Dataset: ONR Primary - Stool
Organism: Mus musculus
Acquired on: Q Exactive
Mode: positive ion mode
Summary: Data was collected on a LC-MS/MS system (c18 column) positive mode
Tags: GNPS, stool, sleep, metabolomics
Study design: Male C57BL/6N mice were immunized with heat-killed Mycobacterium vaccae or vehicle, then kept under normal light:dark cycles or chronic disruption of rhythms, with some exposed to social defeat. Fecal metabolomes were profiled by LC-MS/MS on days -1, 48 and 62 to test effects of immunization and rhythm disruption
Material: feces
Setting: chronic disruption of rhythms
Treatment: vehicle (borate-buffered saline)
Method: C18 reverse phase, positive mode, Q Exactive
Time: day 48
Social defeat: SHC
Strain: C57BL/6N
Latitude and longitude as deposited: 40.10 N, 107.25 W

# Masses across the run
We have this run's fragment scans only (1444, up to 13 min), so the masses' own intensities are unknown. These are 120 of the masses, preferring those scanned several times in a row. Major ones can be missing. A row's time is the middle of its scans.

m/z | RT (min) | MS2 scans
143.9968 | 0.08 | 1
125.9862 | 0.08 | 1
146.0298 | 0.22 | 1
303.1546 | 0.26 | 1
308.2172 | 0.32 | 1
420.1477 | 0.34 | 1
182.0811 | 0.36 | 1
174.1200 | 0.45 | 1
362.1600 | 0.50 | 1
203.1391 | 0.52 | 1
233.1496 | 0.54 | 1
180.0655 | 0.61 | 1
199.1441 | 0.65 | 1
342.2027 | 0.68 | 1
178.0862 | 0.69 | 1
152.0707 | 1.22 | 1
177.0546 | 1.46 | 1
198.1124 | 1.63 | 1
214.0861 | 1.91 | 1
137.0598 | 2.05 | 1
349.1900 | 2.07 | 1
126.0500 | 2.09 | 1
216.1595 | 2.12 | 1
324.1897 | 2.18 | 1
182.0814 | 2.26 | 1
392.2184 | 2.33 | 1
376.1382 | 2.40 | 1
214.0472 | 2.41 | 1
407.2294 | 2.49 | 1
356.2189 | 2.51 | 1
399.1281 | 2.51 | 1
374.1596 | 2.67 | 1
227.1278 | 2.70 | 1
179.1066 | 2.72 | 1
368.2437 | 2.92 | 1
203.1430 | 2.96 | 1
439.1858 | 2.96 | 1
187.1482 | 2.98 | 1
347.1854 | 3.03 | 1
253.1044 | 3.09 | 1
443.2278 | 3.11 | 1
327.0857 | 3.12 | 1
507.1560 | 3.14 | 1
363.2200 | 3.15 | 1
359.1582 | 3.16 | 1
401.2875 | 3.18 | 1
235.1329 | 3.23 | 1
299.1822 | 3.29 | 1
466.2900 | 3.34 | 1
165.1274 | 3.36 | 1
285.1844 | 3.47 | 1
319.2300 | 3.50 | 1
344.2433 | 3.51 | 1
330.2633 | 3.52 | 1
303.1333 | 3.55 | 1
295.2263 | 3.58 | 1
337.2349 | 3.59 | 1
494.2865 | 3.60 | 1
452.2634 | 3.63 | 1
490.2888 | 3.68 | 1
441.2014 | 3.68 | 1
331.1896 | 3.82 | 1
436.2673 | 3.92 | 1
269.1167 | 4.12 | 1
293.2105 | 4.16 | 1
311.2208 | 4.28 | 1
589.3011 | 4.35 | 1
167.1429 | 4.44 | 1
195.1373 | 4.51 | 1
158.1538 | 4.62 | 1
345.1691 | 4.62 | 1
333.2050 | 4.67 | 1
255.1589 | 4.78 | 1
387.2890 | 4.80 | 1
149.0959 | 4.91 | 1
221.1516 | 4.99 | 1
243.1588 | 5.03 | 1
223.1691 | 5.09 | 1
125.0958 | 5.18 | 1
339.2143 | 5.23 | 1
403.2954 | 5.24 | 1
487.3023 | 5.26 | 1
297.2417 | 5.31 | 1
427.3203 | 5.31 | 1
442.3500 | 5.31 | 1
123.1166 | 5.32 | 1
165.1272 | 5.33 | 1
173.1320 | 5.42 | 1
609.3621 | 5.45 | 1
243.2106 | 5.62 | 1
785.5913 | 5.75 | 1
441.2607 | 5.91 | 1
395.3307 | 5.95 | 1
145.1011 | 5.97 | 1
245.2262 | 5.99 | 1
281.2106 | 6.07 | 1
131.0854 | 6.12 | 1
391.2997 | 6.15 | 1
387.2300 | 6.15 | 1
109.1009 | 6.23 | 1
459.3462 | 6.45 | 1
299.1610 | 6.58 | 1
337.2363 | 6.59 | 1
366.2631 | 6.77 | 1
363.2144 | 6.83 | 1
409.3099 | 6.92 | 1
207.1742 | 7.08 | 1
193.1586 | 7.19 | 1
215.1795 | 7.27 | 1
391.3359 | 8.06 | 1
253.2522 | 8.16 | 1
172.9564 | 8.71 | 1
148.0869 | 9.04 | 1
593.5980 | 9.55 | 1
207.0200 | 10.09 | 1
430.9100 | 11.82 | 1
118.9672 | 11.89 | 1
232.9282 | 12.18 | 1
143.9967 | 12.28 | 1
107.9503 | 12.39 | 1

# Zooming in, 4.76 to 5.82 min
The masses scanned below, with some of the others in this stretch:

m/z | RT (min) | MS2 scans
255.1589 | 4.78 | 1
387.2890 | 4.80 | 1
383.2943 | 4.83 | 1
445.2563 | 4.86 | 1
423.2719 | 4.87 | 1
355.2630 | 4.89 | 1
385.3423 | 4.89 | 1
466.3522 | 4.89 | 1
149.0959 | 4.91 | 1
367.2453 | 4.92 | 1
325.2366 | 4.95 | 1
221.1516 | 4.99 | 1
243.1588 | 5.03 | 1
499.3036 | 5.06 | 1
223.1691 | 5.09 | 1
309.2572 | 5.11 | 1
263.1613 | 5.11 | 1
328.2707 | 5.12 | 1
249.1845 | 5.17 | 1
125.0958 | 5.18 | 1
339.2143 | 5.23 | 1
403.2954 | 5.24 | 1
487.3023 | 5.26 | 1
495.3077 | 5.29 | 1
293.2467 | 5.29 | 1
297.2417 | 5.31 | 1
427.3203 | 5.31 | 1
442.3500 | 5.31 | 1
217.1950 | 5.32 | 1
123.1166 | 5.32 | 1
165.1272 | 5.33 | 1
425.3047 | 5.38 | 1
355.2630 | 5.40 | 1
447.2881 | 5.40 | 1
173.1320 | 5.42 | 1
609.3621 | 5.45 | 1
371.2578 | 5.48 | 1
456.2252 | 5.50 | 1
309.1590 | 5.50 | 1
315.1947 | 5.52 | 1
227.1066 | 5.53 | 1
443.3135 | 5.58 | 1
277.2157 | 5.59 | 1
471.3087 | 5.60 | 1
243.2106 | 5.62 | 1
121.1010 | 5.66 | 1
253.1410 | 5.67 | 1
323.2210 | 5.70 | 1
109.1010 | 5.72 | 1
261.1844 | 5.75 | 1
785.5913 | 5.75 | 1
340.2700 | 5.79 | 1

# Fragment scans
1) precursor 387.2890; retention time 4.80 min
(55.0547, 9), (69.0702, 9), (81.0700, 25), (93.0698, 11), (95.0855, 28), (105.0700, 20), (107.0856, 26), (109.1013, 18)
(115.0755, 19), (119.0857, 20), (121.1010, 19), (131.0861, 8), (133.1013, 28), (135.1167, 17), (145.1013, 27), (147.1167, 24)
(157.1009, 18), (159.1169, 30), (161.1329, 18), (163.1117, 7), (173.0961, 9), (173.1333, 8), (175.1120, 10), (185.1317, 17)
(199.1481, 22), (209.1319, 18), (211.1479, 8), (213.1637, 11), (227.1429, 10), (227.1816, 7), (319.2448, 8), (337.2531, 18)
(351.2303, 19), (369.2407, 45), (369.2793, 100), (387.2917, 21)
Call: [M+H-2H2O]+ of C25H42O5; probably COC(=O)CCC(C)C1CCC2C3C(O)C(O)C4CC(O)CCC4(C)C3CCC12C or a near isomer.
Peaks:
m/z 387.2917 C25H39O3+ precursor
m/z 369.2793 C25H37O2+
m/z 337.2531 C24H33O+
m/z 227.1429 C16H19O+
m/z 213.1637 C16H21+
m/z 211.1479 C16H19+
m/z 209.1319 C16H17+
m/z 199.1481 C15H19+
m/z 185.1317 C14H17+
m/z 175.1120 C12H15O+
m/z 173.1333 C13H17+
m/z 173.0961 C12H13O+
m/z 163.1117 C11H15O+
m/z 161.1329 C12H17+
m/z 159.1169 C12H15+
m/z 157.1009 C12H13+
m/z 147.1167 C11H15+
m/z 145.1013 C11H13+
m/z 135.1167 C10H15+
m/z 133.1013 C10H13+
m/z 131.0861 C10H11+
m/z 121.1010 C9H13+
m/z 119.0857 C9H11+
m/z 115.0755 C6H11O2+
m/z 109.1013 C8H13+
m/z 107.0856 C8H11+
m/z 105.0700 C8H9+
m/z 95.0855 C7H11+
m/z 93.0698 C7H9+
m/z 81.0700 C6H9+
m/z 69.0702 C5H9+
m/z 55.0547 C4H7+
Structure candidates, most likely first:
COC(=O)CCC(C)C1CCC2C3C(O)C(O)C4CC(O)CCC4(C)C3CCC12C as [M+H-2H2O]+: 0.22
COC(=O)CCC(C)C1CCC2C3C(O)CC4(O)CC(O)CCC4(C)C3CCC12C as [M+H-2H2O]+: 0.08
COC(=O)CCC(C)C1CCC2C3CC(=O)C4CC(O)CCC4(C)C3CCC12C as [M+H-H2O]+: 0.04
other: 0.66

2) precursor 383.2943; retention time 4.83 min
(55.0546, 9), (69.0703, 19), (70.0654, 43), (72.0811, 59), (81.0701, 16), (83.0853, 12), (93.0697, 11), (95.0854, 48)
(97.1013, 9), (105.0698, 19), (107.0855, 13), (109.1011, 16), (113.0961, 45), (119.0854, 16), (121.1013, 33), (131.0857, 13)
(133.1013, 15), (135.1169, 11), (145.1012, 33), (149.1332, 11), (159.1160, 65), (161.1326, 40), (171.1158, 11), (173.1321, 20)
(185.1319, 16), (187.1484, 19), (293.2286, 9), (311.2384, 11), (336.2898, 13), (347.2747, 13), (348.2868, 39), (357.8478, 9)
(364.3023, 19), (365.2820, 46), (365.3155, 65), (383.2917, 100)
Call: Precursor loses 2 H2O to 347.2747. Fragments with one fitting formula: 173.1321 C13H17+, 161.1326 C12H17+, 145.1012 C11H13+, 135.1169 C10H15+, 133.1013 C10H13+, 131.0857 C10H11+, 121.1013 C9H13+, 119.0854 C9H11+, 113.0961 C7H13O+, 109.1011 C8H13+, 107.0855 C8H11+, 105.0698 C8H9+, 97.1013 C7H13+, 95.0854 C7H11+, 93.0697 C7H9+, 83.0853 C6H11+, 81.0701 C6H9+, 72.0811 C4H10N+, 70.0654 C4H8N+, 69.0703 C5H9+, 55.0546 C4H7+.

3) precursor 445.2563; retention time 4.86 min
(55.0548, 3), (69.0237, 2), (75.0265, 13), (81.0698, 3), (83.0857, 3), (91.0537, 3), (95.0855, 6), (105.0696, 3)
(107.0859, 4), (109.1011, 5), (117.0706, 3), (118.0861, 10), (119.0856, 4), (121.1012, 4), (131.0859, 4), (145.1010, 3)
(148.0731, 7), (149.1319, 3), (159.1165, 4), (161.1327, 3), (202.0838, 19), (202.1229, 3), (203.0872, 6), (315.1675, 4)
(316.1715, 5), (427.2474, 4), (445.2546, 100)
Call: Ion formula probably C24H38NaO6+. This scan alone may not settle the call.
Peaks:
m/z 445.2546 C24H38NaO6+ precursor
m/z 161.1327 C12H17+
m/z 159.1165 C12H15+
m/z 149.1319 C11H17+
m/z 145.1010 C11H13+
m/z 131.0859 C10H11+
m/z 121.1012 C9H13+
m/z 119.0856 C9H11+
m/z 117.0706 C9H9+
m/z 109.1011 C8H13+
m/z 107.0859 C8H11+
m/z 105.0696 C8H9+
m/z 95.0855 C7H11+
m/z 91.0537 C7H7+
m/z 83.0857 C6H11+
m/z 81.0698 C6H9+
m/z 55.0548 C4H7+

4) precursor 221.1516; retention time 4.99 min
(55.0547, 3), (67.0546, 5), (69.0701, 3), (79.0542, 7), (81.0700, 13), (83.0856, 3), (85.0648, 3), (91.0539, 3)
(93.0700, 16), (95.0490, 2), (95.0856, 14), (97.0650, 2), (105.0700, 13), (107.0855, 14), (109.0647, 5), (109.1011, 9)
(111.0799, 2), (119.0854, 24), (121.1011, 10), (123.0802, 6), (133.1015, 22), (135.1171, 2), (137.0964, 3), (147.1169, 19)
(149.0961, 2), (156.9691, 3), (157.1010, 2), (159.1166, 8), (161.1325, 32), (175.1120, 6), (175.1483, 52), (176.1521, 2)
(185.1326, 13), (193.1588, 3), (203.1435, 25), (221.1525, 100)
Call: Ion formula probably C12H22NaO2+. Another ion of the same compound would help confirm this.
Peaks:
m/z 221.1525 C12H22NaO2+ precursor
m/z 161.1325 C12H17+
m/z 147.1169 C11H15+
m/z 137.0964 C9H13O+
m/z 135.1171 C10H15+
m/z 133.1015 C10H13+
m/z 123.0802 C8H11O+
m/z 121.1011 C9H13+
m/z 119.0854 C9H11+
m/z 111.0799 C7H11O+
m/z 109.1011 C8H13+
m/z 109.0647 C7H9O+
m/z 107.0855 C8H11+
m/z 105.0700 C8H9+
m/z 95.0856 C7H11+
m/z 93.0700 C7H9+
m/z 91.0539 C7H7+
m/z 85.0648 C5H9O+
m/z 83.0856 C6H11+
m/z 81.0700 C6H9+
m/z 79.0542 C6H7+
m/z 69.0701 C5H9+
m/z 67.0546 C5H7+
m/z 55.0547 C4H7+

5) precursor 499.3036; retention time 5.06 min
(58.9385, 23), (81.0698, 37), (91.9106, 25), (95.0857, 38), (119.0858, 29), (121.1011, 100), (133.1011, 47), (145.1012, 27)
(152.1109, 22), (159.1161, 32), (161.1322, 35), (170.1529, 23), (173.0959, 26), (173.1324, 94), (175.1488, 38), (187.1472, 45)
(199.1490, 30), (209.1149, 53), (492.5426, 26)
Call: Fragments with one fitting formula: 173.1324 C13H17+, 161.1322 C12H17+, 145.1012 C11H13+, 133.1011 C10H13+, 121.1011 C9H13+, 119.0858 C9H11+, 95.0857 C7H11+, 81.0698 C6H9+.

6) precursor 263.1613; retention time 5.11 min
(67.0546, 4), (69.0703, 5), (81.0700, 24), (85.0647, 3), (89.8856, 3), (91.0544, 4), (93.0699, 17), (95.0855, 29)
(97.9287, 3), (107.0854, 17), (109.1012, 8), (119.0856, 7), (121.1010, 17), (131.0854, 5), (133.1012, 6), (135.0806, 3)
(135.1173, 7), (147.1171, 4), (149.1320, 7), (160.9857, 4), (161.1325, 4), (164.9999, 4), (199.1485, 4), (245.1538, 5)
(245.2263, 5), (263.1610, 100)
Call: Ion formula probably C14H24NaO3+.
Peaks:
m/z 263.1610 C14H24NaO3+ precursor
m/z 161.1325 C12H17+
m/z 149.1320 C11H17+
m/z 147.1171 C11H15+
m/z 135.1173 C10H15+
m/z 135.0806 C9H11O+
m/z 133.1012 C10H13+
m/z 131.0854 C10H11+
m/z 121.1010 C9H13+
m/z 119.0856 C9H11+
m/z 109.1012 C8H13+
m/z 107.0854 C8H11+
m/z 95.0855 C7H11+
m/z 93.0699 C7H9+
m/z 91.0544 C7H7+
m/z 85.0647 C5H9O+
m/z 81.0700 C6H9+
m/z 69.0703 C5H9+
m/z 67.0546 C5H7+

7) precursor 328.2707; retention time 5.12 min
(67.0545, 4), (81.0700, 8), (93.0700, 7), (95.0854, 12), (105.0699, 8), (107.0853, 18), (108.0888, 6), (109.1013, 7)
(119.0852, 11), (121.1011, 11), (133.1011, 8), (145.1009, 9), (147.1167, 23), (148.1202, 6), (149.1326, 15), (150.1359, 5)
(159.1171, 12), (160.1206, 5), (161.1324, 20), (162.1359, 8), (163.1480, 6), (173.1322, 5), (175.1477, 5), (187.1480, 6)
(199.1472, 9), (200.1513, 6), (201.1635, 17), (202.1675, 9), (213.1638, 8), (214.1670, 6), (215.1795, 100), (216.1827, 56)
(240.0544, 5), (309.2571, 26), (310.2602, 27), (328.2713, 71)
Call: Ion formula probably C23H35O+. What was isolated is the M+1 isotope of that ion.

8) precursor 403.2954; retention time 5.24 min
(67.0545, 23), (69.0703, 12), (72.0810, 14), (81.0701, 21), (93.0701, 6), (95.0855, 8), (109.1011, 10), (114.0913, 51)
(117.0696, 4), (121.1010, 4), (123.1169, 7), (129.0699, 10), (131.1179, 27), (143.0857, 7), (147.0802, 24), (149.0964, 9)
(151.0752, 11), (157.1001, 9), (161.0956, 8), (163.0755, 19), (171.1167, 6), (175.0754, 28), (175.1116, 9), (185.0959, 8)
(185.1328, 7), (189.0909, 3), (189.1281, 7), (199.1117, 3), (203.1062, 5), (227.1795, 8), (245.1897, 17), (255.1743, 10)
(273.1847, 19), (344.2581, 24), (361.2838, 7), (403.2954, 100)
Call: Ion formula probably C24H39N2O3+.
Peaks:
m/z 403.2954 C24H39N2O3+ precursor
m/z 361.2838 C22H37N2O2+
m/z 344.2581 C22H34NO2+
m/z 273.1847 C18H25O2+
m/z 255.1743 C18H23O+
m/z 245.1897 C17H25O+
m/z 227.1795 C17H23+
m/z 203.1062 C13H15O2+
m/z 199.1117 C14H15O+
m/z 189.1281 C13H17O+
m/z 189.0909 C12H13O2+
m/z 185.1328 C14H17+
m/z 185.0959 C13H13O+
m/z 175.1116 C12H15O+
m/z 175.0754 C11H11O2+
m/z 171.1167 C13H15+
m/z 163.0755 C10H11O2+
m/z 161.0956 C11H13O+
m/z 151.0752 C9H11O2+
m/z 149.0964 C10H13O+
m/z 147.0802 C10H11O+
m/z 143.0857 C11H11+
m/z 131.1179 C6H15N2O+
m/z 129.0699 C10H9+
m/z 123.1169 C9H15+
m/z 121.1010 C9H13+
m/z 117.0696 C9H9+
m/z 114.0913 C6H12NO+
m/z 109.1011 C8H13+
m/z 95.0855 C7H11+
m/z 93.0701 C7H9+
m/z 81.0701 C6H9+
m/z 72.0810 C4H10N+
m/z 69.0703 C5H9+
m/z 67.0545 C5H7+

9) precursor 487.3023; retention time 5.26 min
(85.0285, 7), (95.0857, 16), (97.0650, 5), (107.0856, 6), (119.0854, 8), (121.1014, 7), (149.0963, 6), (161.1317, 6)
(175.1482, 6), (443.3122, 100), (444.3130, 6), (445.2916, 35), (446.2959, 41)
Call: Ion formula probably C27H44NaO6+.
Peaks:
m/z 445.2916 C25H42NaO5+
m/z 443.3122 C26H44NaO4+
m/z 175.1482 C13H19+
m/z 161.1317 C12H17+
m/z 149.0963 C10H13O+
m/z 121.1014 C9H13+
m/z 119.0854 C9H11+
m/z 107.0856 C8H11+
m/z 97.0650 C6H9O+
m/z 95.0857 C7H11+
m/z 85.0285 C4H5O2+

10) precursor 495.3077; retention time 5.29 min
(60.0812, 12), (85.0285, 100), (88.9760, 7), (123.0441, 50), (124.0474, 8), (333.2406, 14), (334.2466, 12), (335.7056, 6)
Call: Fragments with one fitting formula: 123.0441 C7H7O2+, 85.0285 C4H5O2+, 60.0812 C3H10N+.

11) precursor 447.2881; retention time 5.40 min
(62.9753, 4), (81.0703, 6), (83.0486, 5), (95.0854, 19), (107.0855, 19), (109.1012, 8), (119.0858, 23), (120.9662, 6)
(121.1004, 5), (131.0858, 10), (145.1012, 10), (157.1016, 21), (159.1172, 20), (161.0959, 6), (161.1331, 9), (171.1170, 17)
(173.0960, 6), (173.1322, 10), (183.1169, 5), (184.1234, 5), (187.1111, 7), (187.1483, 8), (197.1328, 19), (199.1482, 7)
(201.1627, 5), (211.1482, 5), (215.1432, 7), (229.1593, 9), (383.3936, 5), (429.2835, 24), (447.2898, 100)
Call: Ion formula probably C30H39O3+. This scan alone may not settle the call.
Peaks:
m/z 447.2898 C30H39O3+ precursor
m/z 229.1593 C16H21O+
m/z 215.1432 C15H19O+
m/z 211.1482 C16H19+
m/z 199.1482 C15H19+
m/z 197.1328 C15H17+
m/z 187.1483 C14H19+
m/z 187.1111 C13H15O+
m/z 183.1169 C14H15+
m/z 173.1322 C13H17+
m/z 173.0960 C12H13O+
m/z 171.1170 C13H15+
m/z 161.1331 C12H17+
m/z 161.0959 C11H13O+
m/z 159.1172 C12H15+
m/z 157.1016 C12H13+
m/z 145.1012 C11H13+
m/z 131.0858 C10H11+
m/z 121.1004 C9H13+
m/z 119.0858 C9H11+
m/z 109.1012 C8H13+
m/z 107.0855 C8H11+
m/z 95.0854 C7H11+
m/z 83.0486 C5H7O+
m/z 81.0703 C6H9+

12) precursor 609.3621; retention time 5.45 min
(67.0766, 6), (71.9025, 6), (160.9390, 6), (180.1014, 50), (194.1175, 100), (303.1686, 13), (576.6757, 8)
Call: Likely formula C34H48N4O6 ([M+H]+, ion C34H49N4O6+).
Peaks:
m/z 194.1175 C11H16NO2+
m/z 180.1014 C10H14NO2+

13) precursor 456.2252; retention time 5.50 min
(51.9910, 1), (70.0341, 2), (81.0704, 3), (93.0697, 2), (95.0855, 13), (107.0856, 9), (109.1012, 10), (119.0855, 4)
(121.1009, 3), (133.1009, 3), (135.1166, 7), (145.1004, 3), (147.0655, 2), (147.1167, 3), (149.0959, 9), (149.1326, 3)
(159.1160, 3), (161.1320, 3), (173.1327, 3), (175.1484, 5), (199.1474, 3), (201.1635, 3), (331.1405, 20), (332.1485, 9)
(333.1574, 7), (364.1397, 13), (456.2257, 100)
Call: Fragments with one fitting formula: 173.1327 C13H17+, 161.1320 C12H17+, 149.1326 C11H17+, 149.0959 C10H13O+, 147.1167 C11H15+, 147.0655 C6H11O4+, 135.1166 C10H15+, 133.1009 C10H13+, 121.1009 C9H13+, 119.0855 C9H11+, 109.1012 C8H13+, 107.0856 C8H11+, 95.0855 C7H11+, 93.0697 C7H9+, 81.0704 C6H9+.

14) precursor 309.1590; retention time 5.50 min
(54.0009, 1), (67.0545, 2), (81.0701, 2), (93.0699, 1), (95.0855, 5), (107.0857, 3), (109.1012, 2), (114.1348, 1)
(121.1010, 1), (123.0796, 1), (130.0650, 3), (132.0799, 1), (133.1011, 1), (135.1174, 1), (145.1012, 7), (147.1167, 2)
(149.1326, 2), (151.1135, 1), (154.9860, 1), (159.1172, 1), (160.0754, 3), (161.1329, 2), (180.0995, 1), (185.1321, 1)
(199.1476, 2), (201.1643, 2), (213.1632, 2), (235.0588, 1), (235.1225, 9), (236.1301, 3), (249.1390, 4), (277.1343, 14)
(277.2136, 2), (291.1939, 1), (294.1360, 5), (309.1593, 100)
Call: Likely formula C19H20N2O2 ([M+H]+, ion C19H21N2O2+).
Peaks:
m/z 309.1593 C19H21N2O2+ precursor
m/z 294.1360 C18H18N2O2+•
m/z 277.1343 C18H17N2O+
m/z 249.1390 C17H17N2+
m/z 236.1301 C16H16N2+•
m/z 235.1225 C16H15N2+
m/z 213.1632 C16H21+
m/z 199.1476 C15H19+
m/z 185.1321 C14H17+
m/z 161.1329 C12H17+
m/z 160.0754 C10H10NO+
m/z 159.1172 C12H15+
m/z 149.1326 C11H17+
m/z 147.1167 C11H15+
m/z 145.1012 C11H13+
m/z 135.1174 C10H15+
m/z 133.1011 C10H13+
m/z 132.0799 C9H10N+
m/z 130.0650 C9H8N+
m/z 123.0796 C8H11O+
m/z 121.1010 C9H13+
m/z 109.1012 C8H13+
m/z 107.0857 C8H11+
m/z 95.0855 C7H11+
m/z 93.0699 C7H9+
m/z 81.0701 C6H9+
m/z 67.0545 C5H7+

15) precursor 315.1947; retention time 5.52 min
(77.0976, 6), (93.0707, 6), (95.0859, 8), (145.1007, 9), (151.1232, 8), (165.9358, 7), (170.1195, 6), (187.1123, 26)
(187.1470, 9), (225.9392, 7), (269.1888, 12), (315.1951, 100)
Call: Likely formula C20H26O3 ([M+H]+, ion C20H27O3+).

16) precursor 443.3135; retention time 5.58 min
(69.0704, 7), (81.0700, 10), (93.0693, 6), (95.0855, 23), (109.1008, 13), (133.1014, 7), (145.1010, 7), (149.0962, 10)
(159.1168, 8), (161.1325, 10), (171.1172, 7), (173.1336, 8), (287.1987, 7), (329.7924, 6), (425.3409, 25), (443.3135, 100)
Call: Fragments with one fitting formula: 171.1172 C13H15+, 161.1325 C12H17+, 159.1168 C12H15+, 149.0962 C10H13O+, 145.1010 C11H13+, 133.1014 C10H13+, 109.1008 C8H13+, 95.0855 C7H11+, 93.0693 C7H9+, 81.0700 C6H9+, 69.0704 C5H9+.

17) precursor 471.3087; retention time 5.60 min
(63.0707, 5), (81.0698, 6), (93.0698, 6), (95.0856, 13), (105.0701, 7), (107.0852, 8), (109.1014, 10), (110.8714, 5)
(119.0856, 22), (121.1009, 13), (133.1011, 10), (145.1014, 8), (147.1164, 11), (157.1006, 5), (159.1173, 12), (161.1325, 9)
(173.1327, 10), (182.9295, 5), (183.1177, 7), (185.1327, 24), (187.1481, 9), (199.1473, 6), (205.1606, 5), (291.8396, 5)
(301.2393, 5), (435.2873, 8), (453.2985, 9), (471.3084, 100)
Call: Ion formula probably C29H43O5+.
Peaks:
m/z 471.3084 C29H43O5+ precursor
m/z 453.2985 C29H41O4+
m/z 199.1473 C15H19+
m/z 187.1481 C14H19+
m/z 185.1327 C14H17+
m/z 183.1177 C14H15+
m/z 173.1327 C13H17+
m/z 161.1325 C12H17+
m/z 159.1173 C12H15+
m/z 157.1006 C12H13+
m/z 147.1164 C11H15+
m/z 145.1014 C11H13+
m/z 133.1011 C10H13+
m/z 121.1009 C9H13+
m/z 119.0856 C9H11+
m/z 109.1014 C8H13+
m/z 107.0852 C8H11+
m/z 105.0701 C8H9+
m/z 95.0856 C7H11+
m/z 93.0698 C7H9+
m/z 81.0698 C6H9+
Structure candidates for C29H42O5 [M+H]+, most likely first:
C=C1CCC23CCC4(C)C5(C)CCC6C(C)(CO)C(O)CCC6(C)C5C5OC5C4(OC2=O)C3C1: 0.14
other: 0.86

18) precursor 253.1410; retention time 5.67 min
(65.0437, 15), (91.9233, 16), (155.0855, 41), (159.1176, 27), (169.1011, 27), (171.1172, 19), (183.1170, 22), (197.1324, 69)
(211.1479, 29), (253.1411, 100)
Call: No annotation.

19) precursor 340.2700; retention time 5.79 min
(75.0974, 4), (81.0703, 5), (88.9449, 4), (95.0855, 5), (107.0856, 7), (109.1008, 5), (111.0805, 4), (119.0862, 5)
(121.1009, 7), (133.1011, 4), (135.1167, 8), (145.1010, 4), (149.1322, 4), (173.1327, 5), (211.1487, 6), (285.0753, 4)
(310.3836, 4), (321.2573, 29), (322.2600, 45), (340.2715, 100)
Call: Precursor loses H2O to 322.2600. Fragments with one fitting formula: 135.1167 C10H15+, 133.1011 C10H13+, 121.1009 C9H13+, 119.0862 C9H11+, 111.0805 C7H11O+, 109.1008 C8H13+, 107.0856 C8H11+, 95.0855 C7H11+, 81.0703 C6H9+.

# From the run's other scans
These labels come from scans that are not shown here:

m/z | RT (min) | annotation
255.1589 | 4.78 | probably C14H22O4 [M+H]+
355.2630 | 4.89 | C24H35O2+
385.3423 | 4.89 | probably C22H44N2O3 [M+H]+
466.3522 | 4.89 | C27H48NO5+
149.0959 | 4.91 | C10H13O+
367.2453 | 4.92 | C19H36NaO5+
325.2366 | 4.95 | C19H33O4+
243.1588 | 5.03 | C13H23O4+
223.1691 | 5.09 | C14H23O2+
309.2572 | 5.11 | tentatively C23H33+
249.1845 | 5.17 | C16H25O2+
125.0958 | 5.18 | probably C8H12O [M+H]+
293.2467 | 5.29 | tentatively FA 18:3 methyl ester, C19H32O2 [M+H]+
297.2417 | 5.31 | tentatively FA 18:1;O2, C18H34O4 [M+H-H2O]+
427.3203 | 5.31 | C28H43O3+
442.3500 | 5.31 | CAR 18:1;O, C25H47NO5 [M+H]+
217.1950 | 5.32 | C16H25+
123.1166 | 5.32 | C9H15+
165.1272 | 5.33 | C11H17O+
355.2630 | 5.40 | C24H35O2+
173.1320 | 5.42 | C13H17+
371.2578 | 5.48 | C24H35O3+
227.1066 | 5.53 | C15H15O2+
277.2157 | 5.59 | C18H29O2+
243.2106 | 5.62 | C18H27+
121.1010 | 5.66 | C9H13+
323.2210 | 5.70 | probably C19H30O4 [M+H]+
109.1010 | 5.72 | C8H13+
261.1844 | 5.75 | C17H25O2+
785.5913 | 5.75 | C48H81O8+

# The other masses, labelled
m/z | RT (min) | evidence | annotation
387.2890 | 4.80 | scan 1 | likely COC(=O)CCC(C)C1CCC2C3C(O)C(O)C4CC(O)CCC4(C)C3CCC12C or an isomer, C25H42O5 [M+H-2H2O]+
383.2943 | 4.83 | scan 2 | unlabelled
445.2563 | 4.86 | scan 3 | tentatively C24H38NaO6+
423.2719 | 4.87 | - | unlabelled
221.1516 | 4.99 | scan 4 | tentatively C12H22NaO2+
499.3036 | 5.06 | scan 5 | unlabelled
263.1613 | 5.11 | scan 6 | tentatively C14H24NaO3+
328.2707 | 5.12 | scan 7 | perhaps an isotope peak of C23H35O+
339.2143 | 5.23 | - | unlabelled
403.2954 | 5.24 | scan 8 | tentatively C24H39N2O3+
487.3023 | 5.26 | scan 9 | tentatively C27H44NaO6+
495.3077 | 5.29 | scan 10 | unlabelled
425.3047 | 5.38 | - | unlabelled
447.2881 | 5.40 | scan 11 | tentatively C30H39O3+
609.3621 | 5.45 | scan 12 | probably C34H48N4O6 [M+H]+
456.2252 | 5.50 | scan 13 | unlabelled
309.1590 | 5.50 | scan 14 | probably C19H20N2O2 [M+H]+
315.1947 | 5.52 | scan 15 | probably C20H26O3 [M+H]+
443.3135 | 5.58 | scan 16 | unlabelled
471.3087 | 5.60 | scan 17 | tentatively C29H43O5+
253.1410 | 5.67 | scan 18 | unlabelled
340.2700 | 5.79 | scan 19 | unlabelled